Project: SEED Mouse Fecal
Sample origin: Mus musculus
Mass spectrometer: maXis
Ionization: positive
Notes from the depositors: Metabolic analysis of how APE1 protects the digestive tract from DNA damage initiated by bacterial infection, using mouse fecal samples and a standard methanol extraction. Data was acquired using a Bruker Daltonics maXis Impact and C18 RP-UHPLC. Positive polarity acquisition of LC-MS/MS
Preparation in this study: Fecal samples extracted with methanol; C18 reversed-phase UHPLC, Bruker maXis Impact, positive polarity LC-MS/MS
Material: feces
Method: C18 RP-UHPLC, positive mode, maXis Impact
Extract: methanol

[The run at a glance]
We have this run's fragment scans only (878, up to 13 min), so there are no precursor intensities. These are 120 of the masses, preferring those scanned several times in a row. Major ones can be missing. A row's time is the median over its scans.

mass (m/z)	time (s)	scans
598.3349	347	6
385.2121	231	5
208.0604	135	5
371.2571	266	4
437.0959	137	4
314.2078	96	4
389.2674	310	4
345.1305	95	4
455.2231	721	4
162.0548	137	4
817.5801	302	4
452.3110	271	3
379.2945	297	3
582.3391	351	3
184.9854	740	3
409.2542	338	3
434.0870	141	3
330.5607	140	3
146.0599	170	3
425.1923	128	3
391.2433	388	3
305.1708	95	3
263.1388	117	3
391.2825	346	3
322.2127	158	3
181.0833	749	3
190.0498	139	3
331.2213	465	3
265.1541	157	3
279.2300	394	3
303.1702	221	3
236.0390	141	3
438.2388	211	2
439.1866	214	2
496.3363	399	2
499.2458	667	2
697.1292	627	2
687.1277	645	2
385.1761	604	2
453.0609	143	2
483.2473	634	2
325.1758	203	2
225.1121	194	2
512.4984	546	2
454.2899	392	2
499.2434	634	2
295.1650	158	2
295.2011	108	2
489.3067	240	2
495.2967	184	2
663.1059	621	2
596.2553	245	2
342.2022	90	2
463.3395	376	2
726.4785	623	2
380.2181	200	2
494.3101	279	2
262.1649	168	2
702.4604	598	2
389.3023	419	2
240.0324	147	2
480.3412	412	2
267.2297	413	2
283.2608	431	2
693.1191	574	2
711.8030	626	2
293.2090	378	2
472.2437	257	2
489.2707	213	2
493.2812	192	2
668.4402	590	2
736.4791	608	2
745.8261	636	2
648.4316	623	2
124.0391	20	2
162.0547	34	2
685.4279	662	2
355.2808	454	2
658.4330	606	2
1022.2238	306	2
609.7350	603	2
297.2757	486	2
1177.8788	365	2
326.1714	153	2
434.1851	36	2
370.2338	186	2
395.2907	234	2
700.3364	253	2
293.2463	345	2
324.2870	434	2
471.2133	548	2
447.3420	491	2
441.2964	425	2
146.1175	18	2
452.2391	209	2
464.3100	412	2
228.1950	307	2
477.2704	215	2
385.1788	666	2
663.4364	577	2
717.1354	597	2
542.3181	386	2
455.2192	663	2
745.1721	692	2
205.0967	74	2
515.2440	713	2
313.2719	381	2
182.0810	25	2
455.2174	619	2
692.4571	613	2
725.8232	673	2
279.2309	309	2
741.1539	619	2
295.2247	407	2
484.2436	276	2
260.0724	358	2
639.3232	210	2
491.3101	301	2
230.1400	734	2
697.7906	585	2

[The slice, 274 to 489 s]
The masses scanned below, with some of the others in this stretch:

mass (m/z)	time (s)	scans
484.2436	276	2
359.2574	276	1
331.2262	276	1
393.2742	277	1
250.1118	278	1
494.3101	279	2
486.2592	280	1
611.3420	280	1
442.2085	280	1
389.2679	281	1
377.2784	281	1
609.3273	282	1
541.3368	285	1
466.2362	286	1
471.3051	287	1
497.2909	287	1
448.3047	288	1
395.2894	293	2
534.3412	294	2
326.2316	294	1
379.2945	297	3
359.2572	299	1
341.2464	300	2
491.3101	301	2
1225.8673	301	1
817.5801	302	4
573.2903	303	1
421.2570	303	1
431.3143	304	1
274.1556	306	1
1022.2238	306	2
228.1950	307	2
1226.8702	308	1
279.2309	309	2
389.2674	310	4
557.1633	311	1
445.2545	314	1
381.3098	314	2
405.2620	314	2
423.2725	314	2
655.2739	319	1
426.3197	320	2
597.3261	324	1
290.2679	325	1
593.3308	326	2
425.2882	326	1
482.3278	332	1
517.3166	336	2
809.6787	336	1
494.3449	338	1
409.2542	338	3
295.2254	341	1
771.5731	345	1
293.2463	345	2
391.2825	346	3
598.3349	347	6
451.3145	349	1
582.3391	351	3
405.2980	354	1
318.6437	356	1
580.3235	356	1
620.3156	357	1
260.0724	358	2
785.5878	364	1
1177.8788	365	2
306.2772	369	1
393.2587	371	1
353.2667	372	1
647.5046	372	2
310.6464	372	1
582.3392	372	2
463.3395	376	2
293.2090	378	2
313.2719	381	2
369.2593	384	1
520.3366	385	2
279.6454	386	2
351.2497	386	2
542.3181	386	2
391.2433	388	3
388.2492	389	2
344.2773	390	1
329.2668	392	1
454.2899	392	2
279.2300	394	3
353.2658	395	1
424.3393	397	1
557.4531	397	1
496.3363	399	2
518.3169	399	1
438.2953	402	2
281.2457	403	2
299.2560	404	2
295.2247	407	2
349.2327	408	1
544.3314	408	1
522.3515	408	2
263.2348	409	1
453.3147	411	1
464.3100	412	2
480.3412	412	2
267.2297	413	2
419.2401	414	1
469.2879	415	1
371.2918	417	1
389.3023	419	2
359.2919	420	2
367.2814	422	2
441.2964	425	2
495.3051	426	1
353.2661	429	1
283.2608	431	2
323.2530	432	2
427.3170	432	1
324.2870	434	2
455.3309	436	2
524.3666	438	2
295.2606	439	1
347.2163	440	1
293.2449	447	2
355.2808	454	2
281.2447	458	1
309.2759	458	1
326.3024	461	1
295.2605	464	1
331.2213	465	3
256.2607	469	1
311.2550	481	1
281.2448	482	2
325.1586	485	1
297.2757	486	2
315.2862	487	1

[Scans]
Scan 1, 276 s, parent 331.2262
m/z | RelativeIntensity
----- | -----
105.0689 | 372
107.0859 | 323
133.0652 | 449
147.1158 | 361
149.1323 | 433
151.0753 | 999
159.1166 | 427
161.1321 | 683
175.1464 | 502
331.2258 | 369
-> Composition C21H31O3+; not identified further. Confidence 0.99. Likely class: Steroids and steroid derivatives.

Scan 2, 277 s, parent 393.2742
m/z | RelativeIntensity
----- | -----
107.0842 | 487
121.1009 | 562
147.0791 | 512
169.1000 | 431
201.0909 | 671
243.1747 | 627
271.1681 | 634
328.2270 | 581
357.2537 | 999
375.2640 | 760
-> Losses from the precursor: H2O to 375.2640, 2 H2O to 357.2537. Formula: undetermined. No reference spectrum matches.

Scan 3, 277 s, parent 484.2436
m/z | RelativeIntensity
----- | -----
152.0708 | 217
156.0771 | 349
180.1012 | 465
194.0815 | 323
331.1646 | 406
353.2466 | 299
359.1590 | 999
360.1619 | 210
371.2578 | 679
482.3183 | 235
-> C26H34N3O6+; most likely C26H33N3O6 as [M+H]+. No structure assigned. This scan alone may not settle the call. Confidence 0.78.

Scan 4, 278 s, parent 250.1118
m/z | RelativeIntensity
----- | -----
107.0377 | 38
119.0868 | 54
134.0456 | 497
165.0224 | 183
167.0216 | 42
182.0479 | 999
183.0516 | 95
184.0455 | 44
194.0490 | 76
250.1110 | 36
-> C11H16N5S+; most likely C11H15N5S as [M+H]+. No structure assigned. Confidence 0.96. Likely class: Imidazopyrimidines.
Chance of each structure for C11H15N5S [M+H]+: N-(3-methylbut-2-enyl)-2-methylsulfanyl-7H-purin-6-amine, CSc1nc(NCC=C(C)C)c2[nH]cnc2n1 0.34; other 0.66

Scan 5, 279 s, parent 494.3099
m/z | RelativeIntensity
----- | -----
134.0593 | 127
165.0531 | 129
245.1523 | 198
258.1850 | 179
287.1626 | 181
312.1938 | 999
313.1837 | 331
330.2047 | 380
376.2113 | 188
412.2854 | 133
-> C27H44NO7+; most likely C27H43NO7 as [M+H]+. No structure assigned. This scan alone may not settle the call. Confidence 0.80.

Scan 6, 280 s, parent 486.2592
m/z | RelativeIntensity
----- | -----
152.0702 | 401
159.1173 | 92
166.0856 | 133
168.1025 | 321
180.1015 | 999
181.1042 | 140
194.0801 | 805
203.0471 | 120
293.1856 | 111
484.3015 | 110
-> Peaks explained: 194.0801 C10H12NO3+, 180.1015 C10H14NO2+, 152.0702 C8H10NO2+. C26H36N3O6+; most likely C26H35N3O6 as [M+H]+. No structure assigned. Confidence 0.74.
Chance of each structure for C26H35N3O6 [M+H]+: CCC1C(=O)NC(Cc2[nH]c(Cc3[nH]c(C=O)c(C)c3CCC(=O)O)c(CCC(=O)O)c2C)C1C (in silico) 0.12; other 0.88

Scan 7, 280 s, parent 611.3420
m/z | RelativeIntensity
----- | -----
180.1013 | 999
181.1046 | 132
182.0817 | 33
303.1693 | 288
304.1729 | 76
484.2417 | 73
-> C33H47N4O7+; most likely C33H46N4O7 as [M+H]+. No structure assigned. Confidence 0.85. Likely class: Tetrapyrroles and derivatives.

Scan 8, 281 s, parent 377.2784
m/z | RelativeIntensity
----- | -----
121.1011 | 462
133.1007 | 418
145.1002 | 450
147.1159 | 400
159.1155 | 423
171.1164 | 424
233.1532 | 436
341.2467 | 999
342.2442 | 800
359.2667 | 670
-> Losses from the precursor: H2O to 359.2667, H2O + NH3 to 342.2442. Ion formula probably C22H37N2O3+. This scan alone may not settle the call. Confidence 0.72.

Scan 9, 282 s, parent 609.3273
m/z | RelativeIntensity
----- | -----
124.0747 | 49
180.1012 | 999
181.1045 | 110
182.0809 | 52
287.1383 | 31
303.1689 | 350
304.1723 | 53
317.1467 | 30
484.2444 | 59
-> Assigned product ions: 303.1689 C17H23N2O3+, 182.0809 C9H12NO3+, 180.1012 C10H14NO2+, 124.0747 C7H10NO+. C33H45N4O7+; most likely C33H44N4O7 as [M+H]+. No structure assigned. Confidence 0.87. Likely class: Tetrapyrroles and derivatives.

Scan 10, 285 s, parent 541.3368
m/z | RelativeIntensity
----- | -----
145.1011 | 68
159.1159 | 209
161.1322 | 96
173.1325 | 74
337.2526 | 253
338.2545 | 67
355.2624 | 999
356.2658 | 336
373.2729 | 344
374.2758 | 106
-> C29H49O9+; most likely C29H48O9 as [M+H]+. No structure assigned. Much of the strong signal is not assigned to this ion.

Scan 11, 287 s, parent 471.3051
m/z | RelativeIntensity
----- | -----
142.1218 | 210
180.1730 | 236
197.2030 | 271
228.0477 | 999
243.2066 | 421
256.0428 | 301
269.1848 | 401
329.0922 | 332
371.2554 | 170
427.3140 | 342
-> Losses from the precursor: CO2 to 427.3140. Formula: undetermined. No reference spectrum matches.

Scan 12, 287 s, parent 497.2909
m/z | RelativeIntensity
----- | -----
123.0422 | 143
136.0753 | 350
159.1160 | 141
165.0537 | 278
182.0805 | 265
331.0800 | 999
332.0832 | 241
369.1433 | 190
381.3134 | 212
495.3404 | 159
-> Formula: undetermined. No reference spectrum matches.

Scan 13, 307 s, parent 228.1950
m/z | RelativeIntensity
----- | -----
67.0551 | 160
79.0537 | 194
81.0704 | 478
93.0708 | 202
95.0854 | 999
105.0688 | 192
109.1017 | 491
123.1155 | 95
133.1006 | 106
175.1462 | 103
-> Composition C13H26NO2+; not identified further. Confidence 1.00.

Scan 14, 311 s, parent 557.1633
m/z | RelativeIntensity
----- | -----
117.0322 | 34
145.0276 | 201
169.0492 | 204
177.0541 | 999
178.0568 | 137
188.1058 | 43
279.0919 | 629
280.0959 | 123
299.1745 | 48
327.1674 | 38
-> Composition C28H29O12+; not identified further. Confidence 0.91.

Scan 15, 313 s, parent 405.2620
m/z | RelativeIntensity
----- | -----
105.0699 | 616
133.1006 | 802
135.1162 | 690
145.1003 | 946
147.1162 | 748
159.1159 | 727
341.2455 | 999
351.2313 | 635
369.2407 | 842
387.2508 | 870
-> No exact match. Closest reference: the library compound, CC(CCC(=O)O)C1CCC2C3CC(=O)C4CC(=O)CCC4(C)C3CCC12C ([M+H]+ 389.2686), shifted by +15.9949 (+O). Ion C24H37O5+, neutral C24H36O5. The link is tentative.

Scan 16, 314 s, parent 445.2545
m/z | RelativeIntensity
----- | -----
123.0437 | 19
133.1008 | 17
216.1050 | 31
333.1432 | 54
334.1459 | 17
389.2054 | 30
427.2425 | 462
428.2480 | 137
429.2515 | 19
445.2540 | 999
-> C24H38NaO6+; most likely C24H38O6 as [M+Na]+. No structure assigned. Confidence 0.91. Likely class: Steroids and steroid derivatives.

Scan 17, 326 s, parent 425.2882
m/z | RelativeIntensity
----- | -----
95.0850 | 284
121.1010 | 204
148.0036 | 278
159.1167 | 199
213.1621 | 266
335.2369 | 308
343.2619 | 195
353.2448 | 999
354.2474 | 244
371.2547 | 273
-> Composition C24H41O6+; not identified further. Confidence 1.00. Likely class: Steroids and steroid derivatives.

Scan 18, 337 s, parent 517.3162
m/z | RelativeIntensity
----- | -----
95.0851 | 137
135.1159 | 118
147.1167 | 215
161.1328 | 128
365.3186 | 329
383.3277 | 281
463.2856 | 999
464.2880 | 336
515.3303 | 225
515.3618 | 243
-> Losses from the precursor: 3 H2O to 463.2856. Fragments: 463.2856 C27H43O4S+, 383.3277 C24H47OS+, 365.3186 C24H45S+, 161.1328 C12H17+, 147.1167 C11H15+, 95.0851 C7H11+. C27H49O7S+; most likely C27H48O7S as [M+H]+. No structure assigned. Confidence 0.81. Likely class: Steroids and steroid derivatives.
Chance of each structure for C27H48O7S [M+H]+: CC(CCCC(C)C1CCC2C3C(O)CC4CC(O)CCC4(C)C3CC(O)C12C)COS(=O)(=O)O (in silico) 0.13; other 0.87

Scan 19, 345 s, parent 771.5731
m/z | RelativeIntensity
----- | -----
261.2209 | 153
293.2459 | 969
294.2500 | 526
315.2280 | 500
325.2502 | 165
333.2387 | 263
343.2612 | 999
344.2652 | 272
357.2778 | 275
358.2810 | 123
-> Formula: undetermined. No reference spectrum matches.

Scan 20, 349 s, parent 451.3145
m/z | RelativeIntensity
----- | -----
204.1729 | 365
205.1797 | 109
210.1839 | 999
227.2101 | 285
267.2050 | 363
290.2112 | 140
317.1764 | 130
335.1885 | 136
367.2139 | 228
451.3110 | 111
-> Peaks explained: 267.2050 C15H27N2O2+, 227.2101 C13H27N2O+, 210.1839 C13H24NO+, 204.1729 C14H22N+. Ion formula probably C25H43N2O5+. Confidence 0.66.

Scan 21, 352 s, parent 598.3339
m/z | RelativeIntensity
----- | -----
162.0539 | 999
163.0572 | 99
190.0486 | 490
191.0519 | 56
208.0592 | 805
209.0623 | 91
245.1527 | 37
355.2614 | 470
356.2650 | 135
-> Candidate ion formulas, none certain: C34H48NO8+, score 0.25. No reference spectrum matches.

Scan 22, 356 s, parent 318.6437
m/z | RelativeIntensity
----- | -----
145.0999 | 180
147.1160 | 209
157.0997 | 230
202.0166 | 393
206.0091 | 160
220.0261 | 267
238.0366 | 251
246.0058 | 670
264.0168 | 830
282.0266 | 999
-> Formula: undetermined. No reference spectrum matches.

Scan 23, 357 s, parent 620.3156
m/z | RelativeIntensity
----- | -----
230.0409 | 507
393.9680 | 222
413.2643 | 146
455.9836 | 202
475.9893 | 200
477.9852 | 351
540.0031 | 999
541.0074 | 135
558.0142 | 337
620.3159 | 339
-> Ion formula probably C34H47NNaO8+. Another ion of the same compound would help confirm this. Much of the strong signal is not assigned to this ion.

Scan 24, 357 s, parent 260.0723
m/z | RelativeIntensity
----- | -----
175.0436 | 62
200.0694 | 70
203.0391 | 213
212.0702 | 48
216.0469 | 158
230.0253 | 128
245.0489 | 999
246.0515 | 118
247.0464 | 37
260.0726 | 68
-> C14H14NO2S+; most likely C14H13NO2S as [M+H]+. No structure assigned. Confidence 0.88.

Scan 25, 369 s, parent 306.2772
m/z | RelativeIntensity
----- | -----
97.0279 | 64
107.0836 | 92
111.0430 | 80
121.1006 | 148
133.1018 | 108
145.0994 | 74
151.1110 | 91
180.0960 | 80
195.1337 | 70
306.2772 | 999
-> Fragments: 151.1110 C10H15O+, 145.0994 C11H13+, 133.1018 C10H13+, 121.1006 C9H13+, 107.0836 C8H11+. Ion formula probably C20H36NO+. Confidence 0.64.
Chance of each structure for C20H35NO [M+H]+: CC1(O)CCC2(C)C(CCC3C4CCC(N)C4(C)CCC32)C1 0.10; Euglenophycin, CCCC=CCCC=CC=CC1CCCC(CCCCO)N1 0.03; other 0.87

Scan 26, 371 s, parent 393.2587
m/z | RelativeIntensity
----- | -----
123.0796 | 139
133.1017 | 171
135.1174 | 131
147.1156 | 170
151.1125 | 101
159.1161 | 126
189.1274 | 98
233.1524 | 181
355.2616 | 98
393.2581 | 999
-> Ion formula probably C21H38NaO5+. This scan alone may not settle the call. Confidence 0.65.

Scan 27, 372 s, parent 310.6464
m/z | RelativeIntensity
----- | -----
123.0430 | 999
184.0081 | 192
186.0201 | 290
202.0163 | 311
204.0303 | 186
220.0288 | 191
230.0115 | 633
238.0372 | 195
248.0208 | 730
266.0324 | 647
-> Formula: undetermined. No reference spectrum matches.

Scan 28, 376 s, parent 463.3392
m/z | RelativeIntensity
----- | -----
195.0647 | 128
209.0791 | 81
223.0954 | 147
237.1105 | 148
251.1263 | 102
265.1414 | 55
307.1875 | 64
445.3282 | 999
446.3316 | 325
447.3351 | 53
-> Ion formula probably C28H47O5+. Confidence 0.65.

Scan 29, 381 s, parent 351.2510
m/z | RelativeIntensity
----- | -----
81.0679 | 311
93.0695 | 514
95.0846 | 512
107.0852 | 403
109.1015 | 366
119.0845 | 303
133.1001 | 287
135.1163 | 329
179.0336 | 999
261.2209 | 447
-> Ion formula probably C21H35O4+. Another ion of the same compound would help confirm this. Confidence 0.72.

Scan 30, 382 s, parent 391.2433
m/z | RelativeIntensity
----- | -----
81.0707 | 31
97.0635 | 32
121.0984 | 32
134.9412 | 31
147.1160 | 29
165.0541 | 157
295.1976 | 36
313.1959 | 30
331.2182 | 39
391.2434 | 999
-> Losses from the precursor: C6H6 to 313.1959. C21H36NaO5+; most likely C21H36O5 as [M+Na]+. No structure assigned. Confidence 0.75. Likely class: Prenol lipids. This scan alone may not settle the call.
Chance of each structure for C21H36O5 [M+Na]+: Beta-Cortol, CC12CCC(O)CC1CCC1C2C(O)CC2(C)C1CCC2(O)C(O)CO 0.12; COC(=O)C=C(C)CCC1(O)C(C)CCC2C(C)(C)C(O)C(O)CC21C 0.04; other 0.84

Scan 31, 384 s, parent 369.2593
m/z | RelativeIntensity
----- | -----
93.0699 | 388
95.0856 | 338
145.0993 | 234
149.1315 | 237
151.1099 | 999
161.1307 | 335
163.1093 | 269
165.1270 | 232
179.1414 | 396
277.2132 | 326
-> Elutes with scan 30, and together they fit one molecule, C21H36O5, as [M+Na]+ there and [M+H]+ here. Assigned ions: 179.1414 C12H19O+, 151.1099 C10H15O+, 95.0856 C7H11+, 93.0699 C7H9+. Tentatively the lipid MG 18:3;O (C21H36O5, [M+H]+). Confidence 0.69.

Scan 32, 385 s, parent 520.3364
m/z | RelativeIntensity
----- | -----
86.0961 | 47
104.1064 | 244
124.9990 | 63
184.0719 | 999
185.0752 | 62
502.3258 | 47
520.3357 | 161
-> Fragment formulas: 184.0719 C5H15NO4P+, 124.9990 C2H6O4P+, 104.1064 C5H14NO+. lysophosphatidylcholine; LPC 18:2; C26H50NO7P; [M+H]+.

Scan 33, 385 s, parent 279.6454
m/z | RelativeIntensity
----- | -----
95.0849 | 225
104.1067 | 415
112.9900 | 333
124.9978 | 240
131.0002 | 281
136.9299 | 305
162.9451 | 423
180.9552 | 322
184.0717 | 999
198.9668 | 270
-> Formula: undetermined. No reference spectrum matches.

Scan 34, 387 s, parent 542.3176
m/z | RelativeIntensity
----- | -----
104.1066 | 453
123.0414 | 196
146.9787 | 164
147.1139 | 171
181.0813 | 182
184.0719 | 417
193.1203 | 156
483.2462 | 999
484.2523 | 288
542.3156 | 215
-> Comes out with scan 32, and together they fit one molecule, C26H50NO7P, as [M+H]+ there and [M+Na]+ here. Losses from the precursor: C3H9N to 483.2462. Tentatively the lipid LPC 18:2 (C26H50NO7P, [M+Na]+). Confidence 0.59.

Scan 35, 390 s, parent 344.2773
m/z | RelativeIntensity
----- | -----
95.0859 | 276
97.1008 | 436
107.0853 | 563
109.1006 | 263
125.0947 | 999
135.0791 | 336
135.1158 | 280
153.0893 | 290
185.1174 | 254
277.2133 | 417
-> Ion formula probably C19H38NO4+. Confidence 0.87.

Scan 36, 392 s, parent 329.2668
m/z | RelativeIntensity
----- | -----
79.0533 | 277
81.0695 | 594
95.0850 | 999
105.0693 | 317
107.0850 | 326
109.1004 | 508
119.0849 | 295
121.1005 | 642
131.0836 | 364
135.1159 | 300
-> Assigned product ions: 121.1005 C9H13+, 95.0850 C7H11+, 81.0695 C6H9+. Tentatively the lipid FA 18:1;O2 methyl ester (C19H36O4, [M+H]+). Confidence 0.56.

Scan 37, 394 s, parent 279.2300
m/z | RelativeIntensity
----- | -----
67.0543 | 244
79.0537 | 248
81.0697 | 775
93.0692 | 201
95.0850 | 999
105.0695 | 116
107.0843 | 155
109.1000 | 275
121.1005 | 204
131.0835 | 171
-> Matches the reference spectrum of FA 18:3: C18H30O2, ion [M+H]+.

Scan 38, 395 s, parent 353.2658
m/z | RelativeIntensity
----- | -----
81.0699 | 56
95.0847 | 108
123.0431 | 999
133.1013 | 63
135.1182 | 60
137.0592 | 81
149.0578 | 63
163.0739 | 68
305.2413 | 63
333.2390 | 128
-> Assigned product ions: 163.0739 C10H11O2+, 149.0578 C9H9O2+, 137.0592 C8H9O2+, 133.1013 C10H13+, 123.0431 C7H7O2+, 95.0847 C7H11+. Ion formula probably C21H37O4+. Confidence 0.53.

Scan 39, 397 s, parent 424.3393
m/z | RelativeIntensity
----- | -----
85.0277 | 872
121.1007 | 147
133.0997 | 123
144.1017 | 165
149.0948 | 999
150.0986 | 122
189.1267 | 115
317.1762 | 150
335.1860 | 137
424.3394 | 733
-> Composition C25H46NO4+; not identified further. This scan alone may not settle the call. Confidence 0.95.

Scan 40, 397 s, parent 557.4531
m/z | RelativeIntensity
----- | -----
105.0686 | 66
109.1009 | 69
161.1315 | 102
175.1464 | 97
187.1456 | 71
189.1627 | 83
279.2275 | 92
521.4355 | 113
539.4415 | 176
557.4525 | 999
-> Elutes with scan 37, and the two masses fit one molecule, C18H30O2, as [M+H]+ there and [2M+H]+ here. So this ion is probably C36H61O4+.

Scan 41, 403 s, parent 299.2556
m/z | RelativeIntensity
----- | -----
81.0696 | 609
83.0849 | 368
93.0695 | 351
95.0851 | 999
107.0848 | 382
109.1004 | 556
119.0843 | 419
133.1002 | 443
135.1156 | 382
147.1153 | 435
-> Fragment formulas: 133.1002 C10H13+, 109.1004 C8H13+, 95.0851 C7H11+, 81.0696 C6H9+. Tentatively the lipid FA 16:1;O ethyl ester (C18H34O3, [M+H]+). Confidence 0.57.

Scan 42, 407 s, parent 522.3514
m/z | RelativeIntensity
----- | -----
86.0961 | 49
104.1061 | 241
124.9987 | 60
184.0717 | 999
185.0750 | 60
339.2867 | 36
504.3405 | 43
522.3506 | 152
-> lysophosphatidylcholine; LPC 18:1; C26H52NO7P; [M+H]+.

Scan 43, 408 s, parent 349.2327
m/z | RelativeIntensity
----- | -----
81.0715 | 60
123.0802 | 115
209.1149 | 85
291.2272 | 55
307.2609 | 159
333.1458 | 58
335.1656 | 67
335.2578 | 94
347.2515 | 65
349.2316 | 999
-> Ion formula probably C21H33O4+. This scan alone may not settle the call. Confidence 0.89.
Chance of each structure for C21H32O4 [M+H]+: Protomycinolide IV, CCC1OC(=O)C=CC(C)C(O)C(C)CC(C)C(=O)C=CC=CC1C 0.11; other 0.89

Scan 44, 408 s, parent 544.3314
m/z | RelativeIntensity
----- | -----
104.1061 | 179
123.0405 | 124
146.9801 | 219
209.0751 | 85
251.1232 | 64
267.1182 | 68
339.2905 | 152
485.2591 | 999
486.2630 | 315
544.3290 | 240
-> Elutes with scan 42, and the two masses fit one molecule, C26H52NO7P, as [M+H]+ there and [M+Na]+ here. So this ion is probably C26H52NNaO7P+.

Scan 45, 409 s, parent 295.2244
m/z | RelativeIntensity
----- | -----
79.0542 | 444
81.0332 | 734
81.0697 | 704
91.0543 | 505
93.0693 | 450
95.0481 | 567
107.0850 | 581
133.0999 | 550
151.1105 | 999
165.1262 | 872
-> Likely the lipid FA 18:3;O (C18H30O3, [M+H]+). Confidence 0.70.

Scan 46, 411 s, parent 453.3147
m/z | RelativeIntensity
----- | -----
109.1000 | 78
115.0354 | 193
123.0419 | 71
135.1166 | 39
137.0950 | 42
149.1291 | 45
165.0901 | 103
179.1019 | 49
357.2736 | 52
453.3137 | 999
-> Ion formula probably C24H46NaO6+. This scan alone may not settle the call. Confidence 0.78.
Chance of each structure for C24H46O6 [M+Na]+: Sorbitan stearate, CCCCCCCCCCCCCCCCCC(=O)OCC(O)C1OCC(O)C1O 0.20; other 0.80

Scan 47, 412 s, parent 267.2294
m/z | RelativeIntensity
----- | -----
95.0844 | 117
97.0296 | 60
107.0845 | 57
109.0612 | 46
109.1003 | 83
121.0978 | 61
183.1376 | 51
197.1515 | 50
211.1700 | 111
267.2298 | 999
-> Candidate ion formulas, none certain: C17H31O2+, score 0.60. Assuming C17H31O2+: peaks explained: 211.1700 C13H23O2+, 109.1003 C8H13+, 95.0844 C7H11+. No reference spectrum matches.

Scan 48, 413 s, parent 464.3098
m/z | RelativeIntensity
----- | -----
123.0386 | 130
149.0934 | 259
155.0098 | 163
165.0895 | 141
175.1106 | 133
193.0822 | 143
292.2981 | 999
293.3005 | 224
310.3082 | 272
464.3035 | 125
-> Likely the lipid LPE O-18:2 (C23H46NO6P, [M+H]+). Confidence 0.76.

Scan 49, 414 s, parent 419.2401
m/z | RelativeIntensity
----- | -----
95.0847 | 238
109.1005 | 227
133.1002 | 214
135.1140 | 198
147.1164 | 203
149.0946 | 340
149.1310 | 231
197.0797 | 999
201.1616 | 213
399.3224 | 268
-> Composition C24H35O6+; not identified further. This scan alone may not settle the call. Confidence 0.95.

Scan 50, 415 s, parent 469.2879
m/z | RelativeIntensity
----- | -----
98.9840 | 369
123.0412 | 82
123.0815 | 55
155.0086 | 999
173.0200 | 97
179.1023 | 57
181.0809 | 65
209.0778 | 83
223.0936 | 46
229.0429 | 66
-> Tentatively the lipid LPG O-16:1 (C22H45O8P, [M+H]+). Confidence 0.63.

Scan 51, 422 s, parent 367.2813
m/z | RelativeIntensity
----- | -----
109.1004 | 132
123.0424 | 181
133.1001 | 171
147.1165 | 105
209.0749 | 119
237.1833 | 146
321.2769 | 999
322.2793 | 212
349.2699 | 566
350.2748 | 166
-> C22H39O4+; most likely C22H38O4 as [M+H]+. No structure assigned. Confidence 0.92.

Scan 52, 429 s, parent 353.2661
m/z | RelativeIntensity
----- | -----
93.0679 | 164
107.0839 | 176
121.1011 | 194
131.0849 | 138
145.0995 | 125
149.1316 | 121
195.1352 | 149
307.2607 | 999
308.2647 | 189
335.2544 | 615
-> Peaks explained: 335.2544 C21H35O3+, 307.2607 C20H35O2+, 121.1011 C9H13+. C21H37O4+; most likely C21H36O4 as [M+H]+. No structure assigned. Confidence 0.93.

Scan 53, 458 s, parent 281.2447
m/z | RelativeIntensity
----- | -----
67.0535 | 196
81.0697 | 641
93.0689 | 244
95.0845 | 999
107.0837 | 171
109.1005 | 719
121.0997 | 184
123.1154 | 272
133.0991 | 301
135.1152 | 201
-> Assigned ions: 133.0991 C10H13+, 123.1154 C9H15+, 109.1005 C8H13+, 95.0845 C7H11+, 93.0689 C7H9+, 81.0697 C6H9+. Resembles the [M+H]+ spectrum of FA 20:2 (m/z 309.2788); the precursor differs by -C2H4. Ion C18H33O2+, neutral C18H32O2. Suggests C2H4 fewer (chain two carbons shorter). The link is tentative.

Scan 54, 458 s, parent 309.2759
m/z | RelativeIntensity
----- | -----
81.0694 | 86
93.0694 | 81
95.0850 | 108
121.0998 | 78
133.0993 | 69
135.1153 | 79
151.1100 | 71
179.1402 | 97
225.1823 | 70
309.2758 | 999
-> Fragments: 179.1402 C12H19O+, 135.1153 C10H15+, 121.0998 C9H13+, 95.0850 C7H11+, 93.0694 C7H9+, 81.0694 C6H9+. Ion formula probably C20H37O2+. Confidence 0.80.

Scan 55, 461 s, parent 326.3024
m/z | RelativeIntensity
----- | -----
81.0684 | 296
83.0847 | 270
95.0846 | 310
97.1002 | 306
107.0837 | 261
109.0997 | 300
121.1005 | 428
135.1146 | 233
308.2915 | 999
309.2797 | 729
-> Losses from the precursor: H2O to 308.2915. Tentatively the lipid NAE 18:1 (C20H39NO2, [M+H]+). Confidence 0.51.

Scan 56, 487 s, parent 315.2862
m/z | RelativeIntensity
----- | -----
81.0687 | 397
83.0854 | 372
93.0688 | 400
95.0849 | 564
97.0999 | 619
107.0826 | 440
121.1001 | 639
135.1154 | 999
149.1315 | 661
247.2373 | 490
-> C19H39O3+; most likely C19H38O3 as [M+H]+. No structure assigned. Confidence 0.97. Likely class: Fatty Acyls.

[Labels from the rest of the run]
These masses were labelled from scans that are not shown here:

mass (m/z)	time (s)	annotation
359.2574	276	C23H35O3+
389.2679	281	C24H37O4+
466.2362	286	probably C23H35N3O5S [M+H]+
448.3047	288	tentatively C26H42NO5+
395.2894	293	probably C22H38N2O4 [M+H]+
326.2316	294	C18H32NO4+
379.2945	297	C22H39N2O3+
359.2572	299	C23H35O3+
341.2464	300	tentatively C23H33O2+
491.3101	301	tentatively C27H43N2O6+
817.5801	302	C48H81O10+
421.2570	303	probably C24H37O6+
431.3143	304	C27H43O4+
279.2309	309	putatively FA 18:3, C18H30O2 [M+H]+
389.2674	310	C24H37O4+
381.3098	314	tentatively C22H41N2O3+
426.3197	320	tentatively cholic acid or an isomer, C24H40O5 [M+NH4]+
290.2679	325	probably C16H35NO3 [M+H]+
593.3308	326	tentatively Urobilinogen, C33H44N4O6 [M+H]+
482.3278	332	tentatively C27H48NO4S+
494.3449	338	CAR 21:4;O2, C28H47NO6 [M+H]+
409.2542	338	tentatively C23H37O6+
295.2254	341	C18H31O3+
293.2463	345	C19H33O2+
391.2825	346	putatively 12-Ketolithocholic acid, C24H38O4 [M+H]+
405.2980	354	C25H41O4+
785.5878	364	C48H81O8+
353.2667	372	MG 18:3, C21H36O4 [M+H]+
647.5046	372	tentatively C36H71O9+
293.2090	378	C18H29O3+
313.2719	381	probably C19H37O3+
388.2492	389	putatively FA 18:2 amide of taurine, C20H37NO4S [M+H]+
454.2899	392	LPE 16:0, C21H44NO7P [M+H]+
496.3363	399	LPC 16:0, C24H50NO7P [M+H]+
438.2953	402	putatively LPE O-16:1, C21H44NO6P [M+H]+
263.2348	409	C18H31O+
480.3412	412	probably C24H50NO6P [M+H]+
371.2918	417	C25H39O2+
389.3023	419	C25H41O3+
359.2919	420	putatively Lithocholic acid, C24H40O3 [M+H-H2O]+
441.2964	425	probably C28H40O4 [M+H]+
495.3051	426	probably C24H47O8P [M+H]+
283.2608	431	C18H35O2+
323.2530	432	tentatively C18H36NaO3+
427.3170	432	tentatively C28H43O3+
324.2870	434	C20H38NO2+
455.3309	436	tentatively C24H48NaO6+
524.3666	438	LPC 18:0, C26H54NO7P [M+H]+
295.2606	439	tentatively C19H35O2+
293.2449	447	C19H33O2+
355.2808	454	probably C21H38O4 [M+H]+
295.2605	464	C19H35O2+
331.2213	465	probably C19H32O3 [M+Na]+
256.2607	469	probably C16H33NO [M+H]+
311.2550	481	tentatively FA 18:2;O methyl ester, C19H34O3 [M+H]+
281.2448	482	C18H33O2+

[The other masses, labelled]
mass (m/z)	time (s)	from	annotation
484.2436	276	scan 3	probably C26H33N3O6 [M+H]+
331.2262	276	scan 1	C21H31O3+
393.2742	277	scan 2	unknown
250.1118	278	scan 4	probably C11H15N5S [M+H]+
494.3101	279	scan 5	probably C27H43NO7 [M+H]+
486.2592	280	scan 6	probably C26H35N3O6 [M+H]+
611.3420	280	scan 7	probably C33H46N4O7 [M+H]+
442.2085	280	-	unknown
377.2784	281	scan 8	tentatively C22H37N2O3+
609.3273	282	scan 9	probably C33H44N4O7 [M+H]+
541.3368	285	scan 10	probably C29H48O9 [M+H]+ (the spectrum may be mixed)
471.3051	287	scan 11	unknown
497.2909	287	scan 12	unknown
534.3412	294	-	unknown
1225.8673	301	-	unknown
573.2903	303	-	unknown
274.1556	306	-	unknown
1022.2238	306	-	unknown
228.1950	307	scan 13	C13H26NO2+
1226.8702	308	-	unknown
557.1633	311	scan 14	C28H29O12+
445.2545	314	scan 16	probably C24H38O6 [M+Na]+
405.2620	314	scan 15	probably C24H36O5 [M+H]+
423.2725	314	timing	probably [M+H]+ of the molecule that gives 445.2545 (C24H38O6)
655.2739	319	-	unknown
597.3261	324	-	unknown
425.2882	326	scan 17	C24H41O6+
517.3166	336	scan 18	probably C27H48O7S [M+H]+
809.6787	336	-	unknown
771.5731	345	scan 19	unknown
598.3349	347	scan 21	unknown
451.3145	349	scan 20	tentatively C25H43N2O5+
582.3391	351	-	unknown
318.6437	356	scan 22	unknown
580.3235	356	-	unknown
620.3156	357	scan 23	tentatively C34H47NNaO8+ (the spectrum may be mixed)
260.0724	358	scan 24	probably C14H13NO2S [M+H]+
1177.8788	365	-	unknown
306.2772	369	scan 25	tentatively C20H36NO+
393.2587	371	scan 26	tentatively C21H38NaO5+
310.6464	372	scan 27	unknown
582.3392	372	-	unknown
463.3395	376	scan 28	tentatively C28H47O5+
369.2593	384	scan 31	tentatively MG 18:3;O, C21H36O5 [M+H]+
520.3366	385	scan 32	LPC 18:2, C26H50NO7P [M+H]+
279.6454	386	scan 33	unknown
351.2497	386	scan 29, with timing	probably [M+H-H2O]+ of the molecule that gives 369.2593 (tentatively MG 18:3;O)
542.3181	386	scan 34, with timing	probably [M+Na]+ of the molecule that gives 520.3366 (LPC 18:2)
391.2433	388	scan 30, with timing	probably [M+Na]+ of the molecule that gives 369.2593 (tentatively MG 18:3;O)
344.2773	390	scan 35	tentatively C19H38NO4+
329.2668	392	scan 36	tentatively FA 18:1;O2 methyl ester, C19H36O4 [M+H]+
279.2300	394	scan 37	putatively FA 18:3, C18H30O2 [M+H]+
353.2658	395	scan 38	tentatively C21H37O4+
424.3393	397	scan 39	probably C25H46NO4+
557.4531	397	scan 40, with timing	probably [2M+H]+ of the molecule that gives 279.2300 (putatively FA 18:3)
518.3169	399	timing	probably [M+Na]+ of the molecule that gives 496.3363 (LPC 16:0)
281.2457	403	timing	probably [M+H-H2O]+ of the molecule that gives 299.2560 (tentatively FA 16:1;O ethyl ester)
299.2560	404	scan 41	tentatively FA 16:1;O ethyl ester, C18H34O3 [M+H]+
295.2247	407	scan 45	likely FA 18:3;O, C18H30O3 [M+H]+
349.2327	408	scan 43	tentatively C21H33O4+
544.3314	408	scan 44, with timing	probably [M+Na]+ of the molecule that gives 522.3515 (LPC 18:1)
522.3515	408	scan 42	LPC 18:1, C26H52NO7P [M+H]+
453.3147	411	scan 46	tentatively C24H46NaO6+
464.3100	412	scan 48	likely LPE O-18:2, C23H46NO6P [M+H]+
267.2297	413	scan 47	unknown
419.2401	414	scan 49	probably C24H35O6+
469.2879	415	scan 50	tentatively LPG O-16:1, C22H45O8P [M+H]+
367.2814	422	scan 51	probably C22H38O4 [M+H]+
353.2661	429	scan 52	probably C21H36O4 [M+H]+
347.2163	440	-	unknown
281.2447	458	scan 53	probably C18H32O2 [M+H]+
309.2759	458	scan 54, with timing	probably [M+H-NH3]+ of the molecule that gives 326.3024 (tentatively NAE 18:1)
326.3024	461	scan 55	tentatively NAE 18:1, C20H39NO2 [M+H]+
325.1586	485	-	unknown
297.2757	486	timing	probably [M+H-H2O]+ of the molecule that gives 315.2862 (C19H38O3)
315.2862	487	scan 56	probably C19H38O3 [M+H]+

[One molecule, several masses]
- At 314 s, 2 masses probably come from one molecule, C24H38O6: 445.2545 [M+Na]+ and 423.2725 [M+H]+.
- At 384 s, 3 masses probably come from one molecule, tentatively MG 18:3;O (C21H36O5): 369.2593 [M+H]+, 391.2433 [M+Na]+ and 351.2497 [M+H-H2O]+.
- At 385 s, 2 masses probably come from one molecule, LPC 18:2 (C26H50NO7P): 520.3366 [M+H]+ and 542.3181 [M+Na]+.
- At 394 s, 2 masses probably come from one molecule, putatively FA 18:3 (C18H30O2): 279.2300 [M+H]+ and 557.4531 [2M+H]+.
- At 399 s, 2 masses probably come from one molecule, LPC 16:0 (C24H50NO7P): 496.3363 [M+H]+ and 518.3169 [M+Na]+.
- At 404 s, 2 masses probably come from one molecule, tentatively FA 16:1;O ethyl ester (C18H34O3): 299.2560 [M+H]+ and 281.2457 [M+H-H2O]+.
- At 408 s, 2 masses probably come from one molecule, LPC 18:1 (C26H52NO7P): 522.3515 [M+H]+ and 544.3314 [M+Na]+.
- At 461 s, 2 masses probably come from one molecule, tentatively NAE 18:1 (C20H39NO2): 326.3024 [M+H]+ and 309.2759 [M+H-NH3]+.
- At 487 s, 2 masses probably come from one molecule, C19H38O3: 315.2862 [M+H]+ and 297.2757 [M+H-H2O]+.